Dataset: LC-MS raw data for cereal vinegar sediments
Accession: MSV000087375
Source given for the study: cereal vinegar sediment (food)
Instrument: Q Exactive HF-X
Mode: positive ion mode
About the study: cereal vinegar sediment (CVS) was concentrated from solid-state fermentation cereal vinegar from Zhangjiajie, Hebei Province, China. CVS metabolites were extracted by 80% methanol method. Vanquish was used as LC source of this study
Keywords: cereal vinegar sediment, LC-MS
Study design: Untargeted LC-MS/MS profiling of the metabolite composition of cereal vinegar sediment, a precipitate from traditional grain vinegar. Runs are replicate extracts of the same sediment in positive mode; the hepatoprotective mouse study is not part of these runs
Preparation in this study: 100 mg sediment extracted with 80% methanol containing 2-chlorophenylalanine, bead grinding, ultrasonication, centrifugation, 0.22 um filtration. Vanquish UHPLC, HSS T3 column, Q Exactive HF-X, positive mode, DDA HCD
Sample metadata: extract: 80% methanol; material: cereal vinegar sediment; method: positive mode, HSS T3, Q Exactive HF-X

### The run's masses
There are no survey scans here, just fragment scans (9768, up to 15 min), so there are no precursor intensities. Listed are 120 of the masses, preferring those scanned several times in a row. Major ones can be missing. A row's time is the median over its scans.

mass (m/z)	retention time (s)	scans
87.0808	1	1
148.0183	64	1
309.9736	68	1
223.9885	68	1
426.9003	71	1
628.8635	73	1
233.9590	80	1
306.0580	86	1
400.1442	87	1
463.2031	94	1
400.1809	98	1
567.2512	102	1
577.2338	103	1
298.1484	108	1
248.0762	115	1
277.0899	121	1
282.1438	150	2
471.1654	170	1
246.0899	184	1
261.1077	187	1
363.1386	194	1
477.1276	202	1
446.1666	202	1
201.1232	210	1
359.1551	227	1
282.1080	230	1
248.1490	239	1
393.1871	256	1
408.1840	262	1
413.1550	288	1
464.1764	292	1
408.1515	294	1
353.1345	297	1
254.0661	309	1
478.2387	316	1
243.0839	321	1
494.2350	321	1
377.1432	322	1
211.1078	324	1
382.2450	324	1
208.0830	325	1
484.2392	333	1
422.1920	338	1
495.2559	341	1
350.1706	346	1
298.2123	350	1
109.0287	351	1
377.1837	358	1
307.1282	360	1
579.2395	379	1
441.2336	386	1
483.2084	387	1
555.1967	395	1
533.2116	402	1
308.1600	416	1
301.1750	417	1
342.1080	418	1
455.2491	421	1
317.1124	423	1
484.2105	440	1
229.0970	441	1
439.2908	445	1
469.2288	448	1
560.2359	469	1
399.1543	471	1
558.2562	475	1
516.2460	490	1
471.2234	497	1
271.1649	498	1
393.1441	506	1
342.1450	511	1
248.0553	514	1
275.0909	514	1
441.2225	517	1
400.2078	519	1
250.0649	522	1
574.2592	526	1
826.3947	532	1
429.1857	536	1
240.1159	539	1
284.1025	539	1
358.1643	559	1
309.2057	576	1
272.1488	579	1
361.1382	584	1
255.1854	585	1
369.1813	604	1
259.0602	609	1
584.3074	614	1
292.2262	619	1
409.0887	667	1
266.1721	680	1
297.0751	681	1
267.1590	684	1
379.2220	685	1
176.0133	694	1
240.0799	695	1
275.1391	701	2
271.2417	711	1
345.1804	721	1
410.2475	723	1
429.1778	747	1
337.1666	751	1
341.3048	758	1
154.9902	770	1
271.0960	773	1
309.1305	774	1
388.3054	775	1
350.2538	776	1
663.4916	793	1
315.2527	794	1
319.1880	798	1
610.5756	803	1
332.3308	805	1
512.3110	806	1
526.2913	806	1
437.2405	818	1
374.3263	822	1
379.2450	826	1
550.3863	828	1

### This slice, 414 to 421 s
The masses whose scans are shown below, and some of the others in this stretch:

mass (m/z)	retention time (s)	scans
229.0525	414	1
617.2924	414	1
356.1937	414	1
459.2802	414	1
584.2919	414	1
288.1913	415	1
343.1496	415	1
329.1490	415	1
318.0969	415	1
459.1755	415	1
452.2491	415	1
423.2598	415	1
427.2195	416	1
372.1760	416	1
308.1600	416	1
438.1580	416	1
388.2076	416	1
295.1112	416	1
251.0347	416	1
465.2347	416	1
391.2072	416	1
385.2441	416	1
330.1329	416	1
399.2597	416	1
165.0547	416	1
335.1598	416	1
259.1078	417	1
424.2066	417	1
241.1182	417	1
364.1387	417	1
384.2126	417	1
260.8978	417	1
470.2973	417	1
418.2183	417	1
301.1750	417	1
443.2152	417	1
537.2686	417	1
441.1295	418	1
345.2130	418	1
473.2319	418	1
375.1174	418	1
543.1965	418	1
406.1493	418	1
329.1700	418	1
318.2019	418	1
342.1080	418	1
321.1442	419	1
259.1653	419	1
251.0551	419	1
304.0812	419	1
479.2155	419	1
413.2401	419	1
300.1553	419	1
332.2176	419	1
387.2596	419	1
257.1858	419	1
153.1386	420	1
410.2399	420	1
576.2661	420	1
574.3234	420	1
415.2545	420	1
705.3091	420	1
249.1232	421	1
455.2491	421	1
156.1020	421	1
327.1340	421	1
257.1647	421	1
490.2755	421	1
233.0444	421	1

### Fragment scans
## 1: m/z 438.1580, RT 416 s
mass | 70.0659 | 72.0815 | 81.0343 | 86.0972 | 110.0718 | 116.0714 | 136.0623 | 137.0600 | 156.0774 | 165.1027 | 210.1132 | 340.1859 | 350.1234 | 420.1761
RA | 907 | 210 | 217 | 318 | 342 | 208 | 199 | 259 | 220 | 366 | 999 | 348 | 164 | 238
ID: Low-mass fragments fit 165.1027 C9H13N2O+, 156.0774 C6H10N3O2+, 136.0623 C5H6N5+, 116.0714 C5H10NO2+, 110.0718 C5H8N3+, 86.0972 C5H12N+, 81.0343 C5H5O+, 72.0815 C4H10N+, 70.0659 C4H8N+. No formula scored well. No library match.

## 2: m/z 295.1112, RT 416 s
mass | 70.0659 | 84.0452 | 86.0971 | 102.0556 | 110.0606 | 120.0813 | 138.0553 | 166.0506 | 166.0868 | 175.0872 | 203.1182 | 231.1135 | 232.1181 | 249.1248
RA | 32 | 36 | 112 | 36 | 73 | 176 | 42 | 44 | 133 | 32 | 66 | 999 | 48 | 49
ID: Tentative composition C14H19N2O3S+. Confidence 0.72.
Annotated peaks:
249.1248: C13H17N2O3+ (loss of CH2S)
231.1135: C13H15N2O2+ (loss of CH4OS)
203.1182: C12H15N2O+ (loss of C2H4O2S)
166.0868: C9H12NO2+ (loss of C5H7NOS)
166.0506: C8H8NO3+ (loss of C6H11NS)
138.0553: C7H8NO2+ (loss of C7H11NOS)
120.0813: C8H10N+ (loss of C6H9NO3S)
110.0606: C6H8NO+ (loss of C8H11NO2S)
86.0971: C5H12N+

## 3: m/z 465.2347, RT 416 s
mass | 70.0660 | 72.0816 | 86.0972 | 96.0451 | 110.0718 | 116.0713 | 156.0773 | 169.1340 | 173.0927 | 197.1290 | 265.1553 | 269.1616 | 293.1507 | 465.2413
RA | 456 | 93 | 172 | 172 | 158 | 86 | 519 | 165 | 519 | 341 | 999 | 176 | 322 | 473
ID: Tentative composition C22H33N4O7+. Confidence 0.72.
Annotated peaks:
465.2413: C22H33N4O7+ (precursor)
293.1507: C15H21N2O4+ (loss of C7H12N2O3)
265.1553: C14H21N2O3+
197.1290: C10H17N2O2+
173.0927: C7H13N2O3+
169.1340: C9H17N2O+
156.0773: C6H10N3O2+
116.0713: C5H10NO2+
110.0718: C5H8N3+
96.0451: C5H6NO+
86.0972: C5H12N+
72.0816: C4H10N+
70.0660: C4H8N+

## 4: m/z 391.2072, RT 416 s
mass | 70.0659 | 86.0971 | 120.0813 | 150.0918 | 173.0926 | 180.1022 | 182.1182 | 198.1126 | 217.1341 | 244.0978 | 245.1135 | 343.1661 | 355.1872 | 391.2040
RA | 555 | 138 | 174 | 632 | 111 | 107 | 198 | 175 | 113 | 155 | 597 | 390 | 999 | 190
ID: Tentative composition C17H31N2O8+. The call may need more than this one scan. Confidence 0.57.
Annotated peaks:
355.1872: C17H27N2O6+ (loss of 2 H2O)
245.1135: C10H17N2O5+ (loss of C7H14O3)
244.0978: C14H14NO3+
198.1126: C10H16NO3+ (loss of C7H15NO5)
182.1182: C10H16NO2+
180.1022: C10H14NO2+
173.0926: C7H13N2O3+
150.0918: C9H12NO+
120.0813: C8H10N+
86.0971: C5H12N+
70.0659: C4H8N+

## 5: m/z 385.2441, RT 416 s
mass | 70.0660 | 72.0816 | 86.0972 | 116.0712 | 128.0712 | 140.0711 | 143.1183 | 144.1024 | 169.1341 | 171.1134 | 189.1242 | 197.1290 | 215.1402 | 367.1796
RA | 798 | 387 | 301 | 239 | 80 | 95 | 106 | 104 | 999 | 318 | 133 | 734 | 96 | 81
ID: Likely formula C18H32N4O5 ([M+H]+, ion C18H33N4O5+). Confidence 0.83.
Annotated peaks:
215.1402: C10H19N2O3+ (loss of C8H14N2O2)
197.1290: C10H17N2O2+ (loss of C8H16N2O3)
189.1242: C8H17N2O3+ (loss of C10H16N2O2)
171.1134: C8H15N2O2+
169.1341: C9H17N2O+
144.1024: C7H14NO2+
143.1183: C7H15N2O+
140.0711: C7H10NO2+
128.0712: C6H10NO2+
116.0712: C5H10NO2+
86.0972: C5H12N+
72.0816: C4H10N+
70.0660: C4H8N+

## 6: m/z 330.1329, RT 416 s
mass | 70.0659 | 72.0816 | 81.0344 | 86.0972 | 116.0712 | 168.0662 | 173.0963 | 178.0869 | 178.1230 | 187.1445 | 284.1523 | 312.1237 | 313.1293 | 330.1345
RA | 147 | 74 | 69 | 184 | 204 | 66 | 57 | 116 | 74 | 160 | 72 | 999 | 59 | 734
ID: Tentative composition C18H20NO5+. Confidence 0.81.
Annotated peaks:
330.1345: C18H20NO5+ (precursor)
312.1237: C18H18NO4+ (loss of H2O)
178.1230: C11H16NO+ (loss of C7H4O4)
178.0869: C10H12NO2+ (loss of C8H8O3)
173.0963: C12H13O+ (loss of C6H7NO4)
168.0662: C8H10NO3+ (loss of C10H10O2)
116.0712: C5H10NO2+
86.0972: C5H12N+
81.0344: C5H5O+
72.0816: C4H10N+
70.0659: C4H8N+

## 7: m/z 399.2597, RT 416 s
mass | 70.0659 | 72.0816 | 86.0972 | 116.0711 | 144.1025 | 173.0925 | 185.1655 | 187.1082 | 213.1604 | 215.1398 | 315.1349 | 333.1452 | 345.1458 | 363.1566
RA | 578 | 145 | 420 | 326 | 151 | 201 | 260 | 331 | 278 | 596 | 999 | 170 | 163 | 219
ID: Tentative composition C19H35N4O5+. Confidence 0.51.
Annotated peaks:
215.1398: C10H19N2O3+ (loss of C9H16N2O2)
213.1604: C11H21N2O2+ (loss of C8H14N2O3)
187.1082: C8H15N2O3+
185.1655: C10H21N2O+
173.0925: C7H13N2O3+
144.1025: C7H14NO2+
116.0711: C5H10NO2+
86.0972: C5H12N+
72.0816: C4H10N+
70.0659: C4H8N+

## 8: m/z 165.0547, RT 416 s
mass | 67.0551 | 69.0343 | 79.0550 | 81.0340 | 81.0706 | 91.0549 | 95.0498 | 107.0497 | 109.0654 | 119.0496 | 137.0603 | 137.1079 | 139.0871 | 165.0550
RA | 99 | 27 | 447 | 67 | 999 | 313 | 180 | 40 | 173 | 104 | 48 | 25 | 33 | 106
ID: The ion is C9H9O3+. Confidence 1.00.
Annotated peaks:
165.0550: C9H9O3+ (precursor)
137.0603: C8H9O2+ (loss of CO)
119.0496: C8H7O+ (loss of CH2O2)
109.0654: C7H9O+ (loss of C2O2)
107.0497: C7H7O+ (loss of C2H2O2)
95.0498: C6H7O+ (loss of C3H2O2)
91.0549: C7H7+ (loss of C2H2O3)
81.0706: C6H9+ (loss of C3O3)
81.0340: C5H5O+ (loss of C4H4O2)
79.0550: C6H7+ (loss of C3H2O3)
67.0551: C5H7+ (loss of C4H2O3)

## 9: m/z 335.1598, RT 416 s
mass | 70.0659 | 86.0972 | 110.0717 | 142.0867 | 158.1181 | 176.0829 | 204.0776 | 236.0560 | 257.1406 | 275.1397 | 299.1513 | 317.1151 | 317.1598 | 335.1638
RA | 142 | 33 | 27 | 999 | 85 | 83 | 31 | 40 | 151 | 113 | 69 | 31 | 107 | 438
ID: Likely formula C17H22N2O5 ([M+H]+, ion C17H23N2O5+). Confidence 0.97.
Annotated peaks:
335.1638: C17H23N2O5+ (precursor)
275.1397: C15H19N2O3+ (loss of C2H4O2)
158.1181: C8H16NO2+ (loss of C9H7NO3)
142.0867: C7H12NO2+ (loss of C10H11NO3)
70.0659: C4H8N+

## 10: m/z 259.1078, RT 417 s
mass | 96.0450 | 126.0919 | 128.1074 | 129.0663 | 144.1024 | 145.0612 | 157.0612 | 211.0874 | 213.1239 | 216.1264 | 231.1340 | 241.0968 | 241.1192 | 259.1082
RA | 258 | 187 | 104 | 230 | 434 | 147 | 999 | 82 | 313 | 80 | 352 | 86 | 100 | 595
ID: Likely formula C14H14N2O3 ([M+H]+, ion C14H15N2O3+). Confidence 0.73.
Annotated peaks:
259.1082: C14H15N2O3+ (precursor)
211.0874: C13H11N2O+ (loss of CH4O2)
157.0612: C6H9N2O3+ (loss of C8H6)
145.0612: C5H9N2O3+ (loss of C9H6)
129.0663: C5H9N2O2+ (loss of C9H6O)
96.0450: C5H6NO+ (loss of C9H9NO2)
Possible structures (probability):
Oxagrelate, CCOC(=O)c1c(C)cc2c(CO)n[nH]c(=O)c2c1C as [M+H-H2O]+ (9%)
O=C1NOCC1NCc1c(O)ccc2ccccc12 as [M+H]+ (5%)
not listed (86%)

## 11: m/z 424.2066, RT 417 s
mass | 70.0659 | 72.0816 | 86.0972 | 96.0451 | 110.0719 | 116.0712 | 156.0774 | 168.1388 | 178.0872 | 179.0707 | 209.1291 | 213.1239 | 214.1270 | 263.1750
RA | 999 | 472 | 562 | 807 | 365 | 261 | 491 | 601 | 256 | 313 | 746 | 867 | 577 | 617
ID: Low-mass fragments fit 168.1388 C10H18NO+, 156.0774 C6H10N3O2+, 116.0712 C5H10NO2+, 110.0719 C5H8N3+, 96.0451 C5H6NO+, 86.0972 C5H12N+, 70.0659 C4H8N+. Candidate ion formulas, none certain: C20H30N3O7+ 0.15. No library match.

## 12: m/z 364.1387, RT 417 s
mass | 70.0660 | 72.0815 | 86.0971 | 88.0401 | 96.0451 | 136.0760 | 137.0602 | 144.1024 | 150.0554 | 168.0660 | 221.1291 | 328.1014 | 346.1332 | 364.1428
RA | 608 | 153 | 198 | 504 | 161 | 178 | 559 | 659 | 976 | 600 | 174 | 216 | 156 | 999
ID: Tentative composition C18H22NO7+. Confidence 0.72.
Annotated peaks:
364.1428: C18H22NO7+ (precursor)
168.0660: C8H10NO3+ (loss of C10H12O4)
150.0554: C8H8NO2+
144.1024: C7H14NO2+
137.0602: C8H9O2+
136.0760: C8H10NO+
96.0451: C5H6NO+
88.0401: C3H6NO2+
86.0971: C5H12N+
72.0815: C4H10N+
70.0660: C4H8N+

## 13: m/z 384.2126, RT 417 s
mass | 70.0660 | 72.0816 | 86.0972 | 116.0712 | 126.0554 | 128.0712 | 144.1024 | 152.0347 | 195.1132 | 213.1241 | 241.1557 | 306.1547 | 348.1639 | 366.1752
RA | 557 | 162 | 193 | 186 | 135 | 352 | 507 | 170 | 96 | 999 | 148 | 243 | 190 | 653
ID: Likely formula C18H29N3O6 ([M+H]+, ion C18H30N3O6+). Confidence 0.79.
Annotated peaks:
241.1557: C12H21N2O3+ (loss of C6H9NO3)
213.1241: C10H17N2O3+ (loss of C8H13NO3)
195.1132: C10H15N2O2+ (loss of C8H15NO4)
152.0347: C7H6NO3+
144.1024: C7H14NO2+
128.0712: C6H10NO2+
126.0554: C6H8NO2+
116.0712: C5H10NO2+
86.0972: C5H12N+
72.0816: C4H10N+
70.0660: C4H8N+
Possible structures for C18H29N3O6 [M+H]+ (probability):
CCCNC(=O)C1OC1C(=O)NC(C(=O)N1CCCC1C(=O)O)C(C)CC (14%)
CCCC(=O)OC(C)C(N)C(=O)N1CCCC1C(=O)N1CCCC1C(=O)O (in silico) (5%)
not listed (81%)

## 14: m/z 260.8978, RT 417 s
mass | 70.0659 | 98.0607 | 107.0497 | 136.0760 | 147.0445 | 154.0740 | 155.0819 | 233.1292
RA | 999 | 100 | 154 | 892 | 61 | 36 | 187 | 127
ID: No formula scored well. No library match.

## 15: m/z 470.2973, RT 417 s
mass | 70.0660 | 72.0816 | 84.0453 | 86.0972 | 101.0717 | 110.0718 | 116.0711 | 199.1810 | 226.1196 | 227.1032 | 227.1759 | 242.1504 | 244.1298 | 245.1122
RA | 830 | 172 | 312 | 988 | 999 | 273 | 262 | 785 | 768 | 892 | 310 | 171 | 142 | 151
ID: Likely formula C22H39N5O6 ([M+H]+, ion C22H40N5O6+). Confidence 0.99.
Annotated peaks:
245.1122: C8H15N5O4+•
244.1298: C10H18N3O4+
242.1504: C11H20N3O3+
227.1759: C12H23N2O2+
227.1032: C10H15N2O4+
226.1196: C10H16N3O3+
199.1810: C11H23N2O+
116.0711: C5H10NO2+
110.0718: C5H8N3+
101.0717: C4H9N2O+
86.0972: C5H12N+
84.0453: C4H6NO+
72.0816: C4H10N+
70.0660: C4H8N+

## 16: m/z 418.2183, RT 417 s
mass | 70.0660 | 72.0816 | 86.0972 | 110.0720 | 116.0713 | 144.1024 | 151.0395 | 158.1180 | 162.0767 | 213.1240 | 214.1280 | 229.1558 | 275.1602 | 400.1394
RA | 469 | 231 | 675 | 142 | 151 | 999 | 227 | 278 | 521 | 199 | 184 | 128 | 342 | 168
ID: Low-mass fragments fit 162.0767 C6H12NO4+, 158.1180 C8H16NO2+, 144.1024 C7H14NO2+, 116.0713 C5H10NO2+, 110.0720 C5H8N3+, 86.0972 C5H12N+, 72.0816 C4H10N+. Candidate ion formulas, none certain: C18H32N3O8+ 0.27. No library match.

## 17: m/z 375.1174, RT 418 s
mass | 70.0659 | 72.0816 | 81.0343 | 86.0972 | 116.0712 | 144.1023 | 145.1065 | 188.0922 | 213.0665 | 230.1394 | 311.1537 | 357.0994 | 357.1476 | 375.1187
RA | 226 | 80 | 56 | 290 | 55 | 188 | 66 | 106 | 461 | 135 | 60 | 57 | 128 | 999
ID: Losses from the precursor: C6H10O5 to 213.0665. Low-mass fragments fit 144.1023 C7H14NO2+, 116.0712 C5H10NO2+, 86.0972 C5H12N+, 81.0343 C5H5O+, 72.0816 C4H10N+, 70.0659 C4H8N+. No formula scored well. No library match.

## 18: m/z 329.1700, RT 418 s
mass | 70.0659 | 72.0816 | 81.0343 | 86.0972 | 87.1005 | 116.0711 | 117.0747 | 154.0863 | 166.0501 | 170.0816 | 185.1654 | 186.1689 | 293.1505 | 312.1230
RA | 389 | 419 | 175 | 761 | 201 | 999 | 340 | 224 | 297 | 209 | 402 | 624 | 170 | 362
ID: The ion is C15H25N2O6+. Another ion of the same compound would help confirm this. Confidence 0.91.
Annotated peaks:
293.1505: C15H21N2O4+ (loss of 2 H2O)
185.1654: C10H21N2O+ (loss of C5H4O5)
170.0816: C8H12NO3+ (loss of C7H13NO3)
166.0501: C8H8NO3+ (loss of C7H17NO3)
154.0863: C8H12NO2+ (loss of C7H13NO4)
116.0711: C5H10NO2+
86.0972: C5H12N+
81.0343: C5H5O+
72.0816: C4H10N+
70.0659: C4H8N+

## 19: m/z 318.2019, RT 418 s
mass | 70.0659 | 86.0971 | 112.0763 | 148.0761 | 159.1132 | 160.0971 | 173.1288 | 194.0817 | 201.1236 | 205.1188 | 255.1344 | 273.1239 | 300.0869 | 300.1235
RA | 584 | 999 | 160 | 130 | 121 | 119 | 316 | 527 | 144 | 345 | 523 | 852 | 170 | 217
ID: Likely formula C14H27N3O5 ([M+H]+, ion C14H28N3O5+). Confidence 0.98.
Annotated peaks:
255.1344: C12H19N2O4+
205.1188: C8H17N2O4+ (loss of C6H11NO)
201.1236: C9H17N2O3+ (loss of C5H11NO2)
173.1288: C8H17N2O2+ (loss of C6H11NO3)
160.0971: C7H14NO3+ (loss of C7H14N2O2)
159.1132: C7H15N2O2+ (loss of C7H13NO3)
148.0761: C9H10NO+
112.0763: C6H10NO+
86.0971: C5H12N+
70.0659: C4H8N+

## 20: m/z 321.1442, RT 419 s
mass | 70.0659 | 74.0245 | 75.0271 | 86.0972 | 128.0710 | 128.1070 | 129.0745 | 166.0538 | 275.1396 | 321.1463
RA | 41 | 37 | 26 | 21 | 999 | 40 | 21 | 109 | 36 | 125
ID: Likely formula C16H20N2O5 ([M+H]+, ion C16H21N2O5+). Confidence 0.95.
Annotated peaks:
321.1463: C16H21N2O5+ (precursor)
166.0538: C11H6N2+•
128.1070: C7H14NO+ (loss of C9H7NO4)
128.0710: C6H10NO2+ (loss of C10H11NO3)
70.0659: C4H8N+
Possible structures for C16H20N2O5 [M+H]+ (probability):
O=C(CN1CCCC1C(=O)O)NC(Cc1ccccc1)C(=O)O (in silico) (19%)
not listed (81%)

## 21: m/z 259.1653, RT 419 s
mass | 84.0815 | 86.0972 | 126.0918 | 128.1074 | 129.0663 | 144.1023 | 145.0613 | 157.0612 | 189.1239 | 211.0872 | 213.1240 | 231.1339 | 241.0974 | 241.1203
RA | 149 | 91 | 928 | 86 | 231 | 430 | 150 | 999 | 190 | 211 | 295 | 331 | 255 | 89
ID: Likely formula C12H22N2O4 ([M+H]+, ion C12H23N2O4+). Confidence 0.95.
Annotated peaks:
231.1339: C10H19N2O4+ (loss of C2H4)
213.1240: C10H17N2O3+ (loss of C2H6O)
189.1239: C8H17N2O3+ (loss of C4H6O)
157.0612: C6H9N2O3+ (loss of C6H14O)
145.0613: C5H9N2O3+ (loss of C7H14O)
144.1023: C7H14NO2+ (loss of C5H9NO2)
129.0663: C5H9N2O2+ (loss of C7H14O2)
128.1074: C7H14NO+ (loss of C5H9NO3)
126.0918: C7H12NO+ (loss of C5H11NO3)
86.0972: C5H12N+ (loss of C7H11NO4)
84.0815: C5H10N+ (loss of C7H13NO4)

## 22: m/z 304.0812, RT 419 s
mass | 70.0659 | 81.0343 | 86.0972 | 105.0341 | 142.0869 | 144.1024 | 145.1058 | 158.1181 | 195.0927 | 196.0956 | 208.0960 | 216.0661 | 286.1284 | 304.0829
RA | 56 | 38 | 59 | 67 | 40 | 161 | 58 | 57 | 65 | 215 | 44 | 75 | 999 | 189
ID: Tentative composition C15H14NO6+. Another ion of the same compound would help confirm this. Much of the strong signal is not assigned to this ion.

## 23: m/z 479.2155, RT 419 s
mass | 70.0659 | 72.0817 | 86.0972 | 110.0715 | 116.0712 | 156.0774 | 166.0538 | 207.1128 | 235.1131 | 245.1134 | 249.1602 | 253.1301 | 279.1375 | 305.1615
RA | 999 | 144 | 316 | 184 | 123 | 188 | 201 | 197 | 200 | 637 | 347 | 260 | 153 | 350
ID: Low-mass fragments fit 156.0774 C6H10N3O2+, 116.0712 C5H10NO2+, 110.0715 C5H8N3+, 86.0972 C5H12N+, 70.0659 C4H8N+. No formula scored well. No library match.

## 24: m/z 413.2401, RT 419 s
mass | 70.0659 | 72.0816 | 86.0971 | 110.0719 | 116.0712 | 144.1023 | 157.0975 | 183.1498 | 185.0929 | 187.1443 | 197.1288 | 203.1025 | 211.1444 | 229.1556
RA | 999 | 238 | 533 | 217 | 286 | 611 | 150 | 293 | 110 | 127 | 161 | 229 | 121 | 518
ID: Tentative composition C19H33N4O6+. This scan alone may not settle the call. Confidence 0.64.
Annotated peaks:
229.1556: C11H21N2O3+ (loss of C8H12N2O3)
211.1444: C11H19N2O2+
197.1288: C10H17N2O2+
187.1443: C9H19N2O2+
185.0929: C8H13N2O3+
183.1498: C10H19N2O+
157.0975: C7H13N2O2+
144.1023: C7H14NO2+
116.0712: C5H10NO2+
110.0719: C5H8N3+
86.0971: C5H12N+
72.0816: C4H10N+
70.0659: C4H8N+

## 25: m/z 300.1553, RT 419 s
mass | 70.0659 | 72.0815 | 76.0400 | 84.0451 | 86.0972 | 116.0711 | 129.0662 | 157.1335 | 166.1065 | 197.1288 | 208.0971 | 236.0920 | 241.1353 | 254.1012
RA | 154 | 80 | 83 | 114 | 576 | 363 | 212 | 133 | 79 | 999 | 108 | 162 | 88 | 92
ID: Tentative composition C13H22N3O5+. Confidence 0.84.
Annotated peaks:
236.0920: C12H14NO4+
208.0971: C11H14NO3+ (loss of C2H8N2O2)
197.1288: C10H17N2O2+ (loss of C3H5NO3)
157.1335: C8H17N2O+ (loss of C5H5NO4)
129.0662: C5H9N2O2+ (loss of C8H13NO3)
116.0711: C5H10NO2+ (loss of C8H12N2O3)
86.0972: C5H12N+
84.0451: C4H6NO+
76.0400: C2H6NO2+
72.0815: C4H10N+
70.0659: C4H8N+

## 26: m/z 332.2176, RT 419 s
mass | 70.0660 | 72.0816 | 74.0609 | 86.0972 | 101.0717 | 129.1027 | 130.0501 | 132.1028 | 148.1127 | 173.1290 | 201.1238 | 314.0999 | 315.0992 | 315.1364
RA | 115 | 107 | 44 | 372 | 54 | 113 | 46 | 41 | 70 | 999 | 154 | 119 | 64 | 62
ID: Likely formula C15H29N3O5 ([M+H]+, ion C15H30N3O5+). Confidence 0.97.
Annotated peaks:
201.1238: C9H17N2O3+ (loss of C6H13NO2)
173.1290: C8H17N2O2+ (loss of C7H13NO3)
148.1127: C10H14N+
132.1028: C6H14NO2+
130.0501: C5H8NO3+
129.1027: C6H13N2O+
101.0717: C4H9N2O+
86.0972: C5H12N+
74.0609: C3H8NO+
72.0816: C4H10N+
70.0660: C4H8N+

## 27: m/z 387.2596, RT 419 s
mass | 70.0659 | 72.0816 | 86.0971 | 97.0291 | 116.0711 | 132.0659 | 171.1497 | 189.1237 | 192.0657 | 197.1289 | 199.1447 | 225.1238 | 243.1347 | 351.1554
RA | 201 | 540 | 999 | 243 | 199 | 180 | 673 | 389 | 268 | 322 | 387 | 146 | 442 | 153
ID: Low-mass fragments fit 171.1497 C9H19N2O+, 132.0659 C5H10NO3+, 116.0711 C5H10NO2+, 97.0291 C5H5O2+, 86.0971 C5H12N+, 72.0816 C4H10N+, 70.0659 C4H8N+. Candidate ion formulas, none certain: C18H35N4O5+ 0.41. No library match.

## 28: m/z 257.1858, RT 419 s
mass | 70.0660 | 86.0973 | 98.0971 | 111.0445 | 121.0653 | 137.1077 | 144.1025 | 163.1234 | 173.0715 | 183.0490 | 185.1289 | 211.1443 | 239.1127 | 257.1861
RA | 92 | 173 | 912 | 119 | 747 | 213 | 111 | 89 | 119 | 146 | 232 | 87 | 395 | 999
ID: Likely formula C13H24N2O3 ([M+H]+, ion C13H25N2O3+). Confidence 0.72.
Annotated peaks:
257.1861: C13H25N2O3+ (precursor)
211.1443: C11H19N2O2+ (loss of C2H6O)
185.1289: C9H17N2O2+ (loss of C4H8O)
163.1234: C10H15N2+
144.1025: C7H14NO2+ (loss of C6H11NO)
137.1077: C8H13N2+ (loss of C5H12O3)
121.0653: C8H9O+
111.0445: C6H7O2+ (loss of C7H18N2O)
98.0971: C6H12N+ (loss of C7H13NO3)
86.0973: C5H12N+ (loss of C8H13NO3)
70.0660: C4H8N+ (loss of C9H17NO3)

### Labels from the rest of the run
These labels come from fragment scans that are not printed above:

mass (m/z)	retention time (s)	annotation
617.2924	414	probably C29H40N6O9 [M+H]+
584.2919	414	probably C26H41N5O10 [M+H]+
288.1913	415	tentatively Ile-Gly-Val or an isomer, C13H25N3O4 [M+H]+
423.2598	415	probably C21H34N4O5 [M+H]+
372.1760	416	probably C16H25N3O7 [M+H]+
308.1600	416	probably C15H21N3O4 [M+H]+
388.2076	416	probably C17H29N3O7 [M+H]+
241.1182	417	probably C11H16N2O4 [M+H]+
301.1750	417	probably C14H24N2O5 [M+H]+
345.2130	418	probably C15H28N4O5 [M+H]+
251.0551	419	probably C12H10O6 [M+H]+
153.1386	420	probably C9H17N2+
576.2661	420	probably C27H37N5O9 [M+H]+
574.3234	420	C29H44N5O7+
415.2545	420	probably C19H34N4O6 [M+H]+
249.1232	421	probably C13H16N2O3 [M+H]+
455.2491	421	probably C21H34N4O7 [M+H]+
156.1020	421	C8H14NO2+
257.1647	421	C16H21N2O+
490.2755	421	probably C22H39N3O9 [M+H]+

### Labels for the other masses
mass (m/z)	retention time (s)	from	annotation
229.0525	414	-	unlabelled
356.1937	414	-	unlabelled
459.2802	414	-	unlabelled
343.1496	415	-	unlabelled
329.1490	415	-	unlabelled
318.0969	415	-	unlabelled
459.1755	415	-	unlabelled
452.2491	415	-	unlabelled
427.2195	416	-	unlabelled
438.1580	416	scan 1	unlabelled
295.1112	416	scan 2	tentatively C14H19N2O3S+
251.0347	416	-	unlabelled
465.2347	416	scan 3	tentatively C22H33N4O7+
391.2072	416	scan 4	tentatively C17H31N2O8+
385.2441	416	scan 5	probably C18H32N4O5 [M+H]+
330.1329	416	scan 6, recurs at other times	tentatively C18H20NO5+ (perhaps background, or a peak's tail)
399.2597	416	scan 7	tentatively C19H35N4O5+
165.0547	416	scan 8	C9H9O3+
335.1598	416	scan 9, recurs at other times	probably C17H22N2O5 [M+H]+ (perhaps background, or a peak's tail)
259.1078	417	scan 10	probably C14H14N2O3 [M+H]+
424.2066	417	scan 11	unlabelled
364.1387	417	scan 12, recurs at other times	tentatively C18H22NO7+ (perhaps background, or a peak's tail)
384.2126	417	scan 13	probably C18H29N3O6 [M+H]+
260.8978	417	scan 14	unlabelled
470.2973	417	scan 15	probably C22H39N5O6 [M+H]+
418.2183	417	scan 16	unlabelled
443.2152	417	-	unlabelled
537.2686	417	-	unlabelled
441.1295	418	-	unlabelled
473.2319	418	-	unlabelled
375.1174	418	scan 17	unlabelled
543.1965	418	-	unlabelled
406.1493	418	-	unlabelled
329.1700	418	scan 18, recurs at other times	probably C15H25N2O6+ (perhaps background, or a peak's tail)
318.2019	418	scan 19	probably C14H27N3O5 [M+H]+
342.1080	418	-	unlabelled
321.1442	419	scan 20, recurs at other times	probably C16H20N2O5 [M+H]+ (perhaps background, or a peak's tail)
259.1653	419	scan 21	probably C12H22N2O4 [M+H]+
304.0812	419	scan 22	tentatively C15H14NO6+ (the spectrum may be mixed)
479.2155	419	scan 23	unlabelled
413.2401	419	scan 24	tentatively C19H33N4O6+
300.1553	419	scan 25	tentatively C13H22N3O5+
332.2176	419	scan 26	probably C15H29N3O5 [M+H]+
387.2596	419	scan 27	unlabelled
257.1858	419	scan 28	probably C13H24N2O3 [M+H]+
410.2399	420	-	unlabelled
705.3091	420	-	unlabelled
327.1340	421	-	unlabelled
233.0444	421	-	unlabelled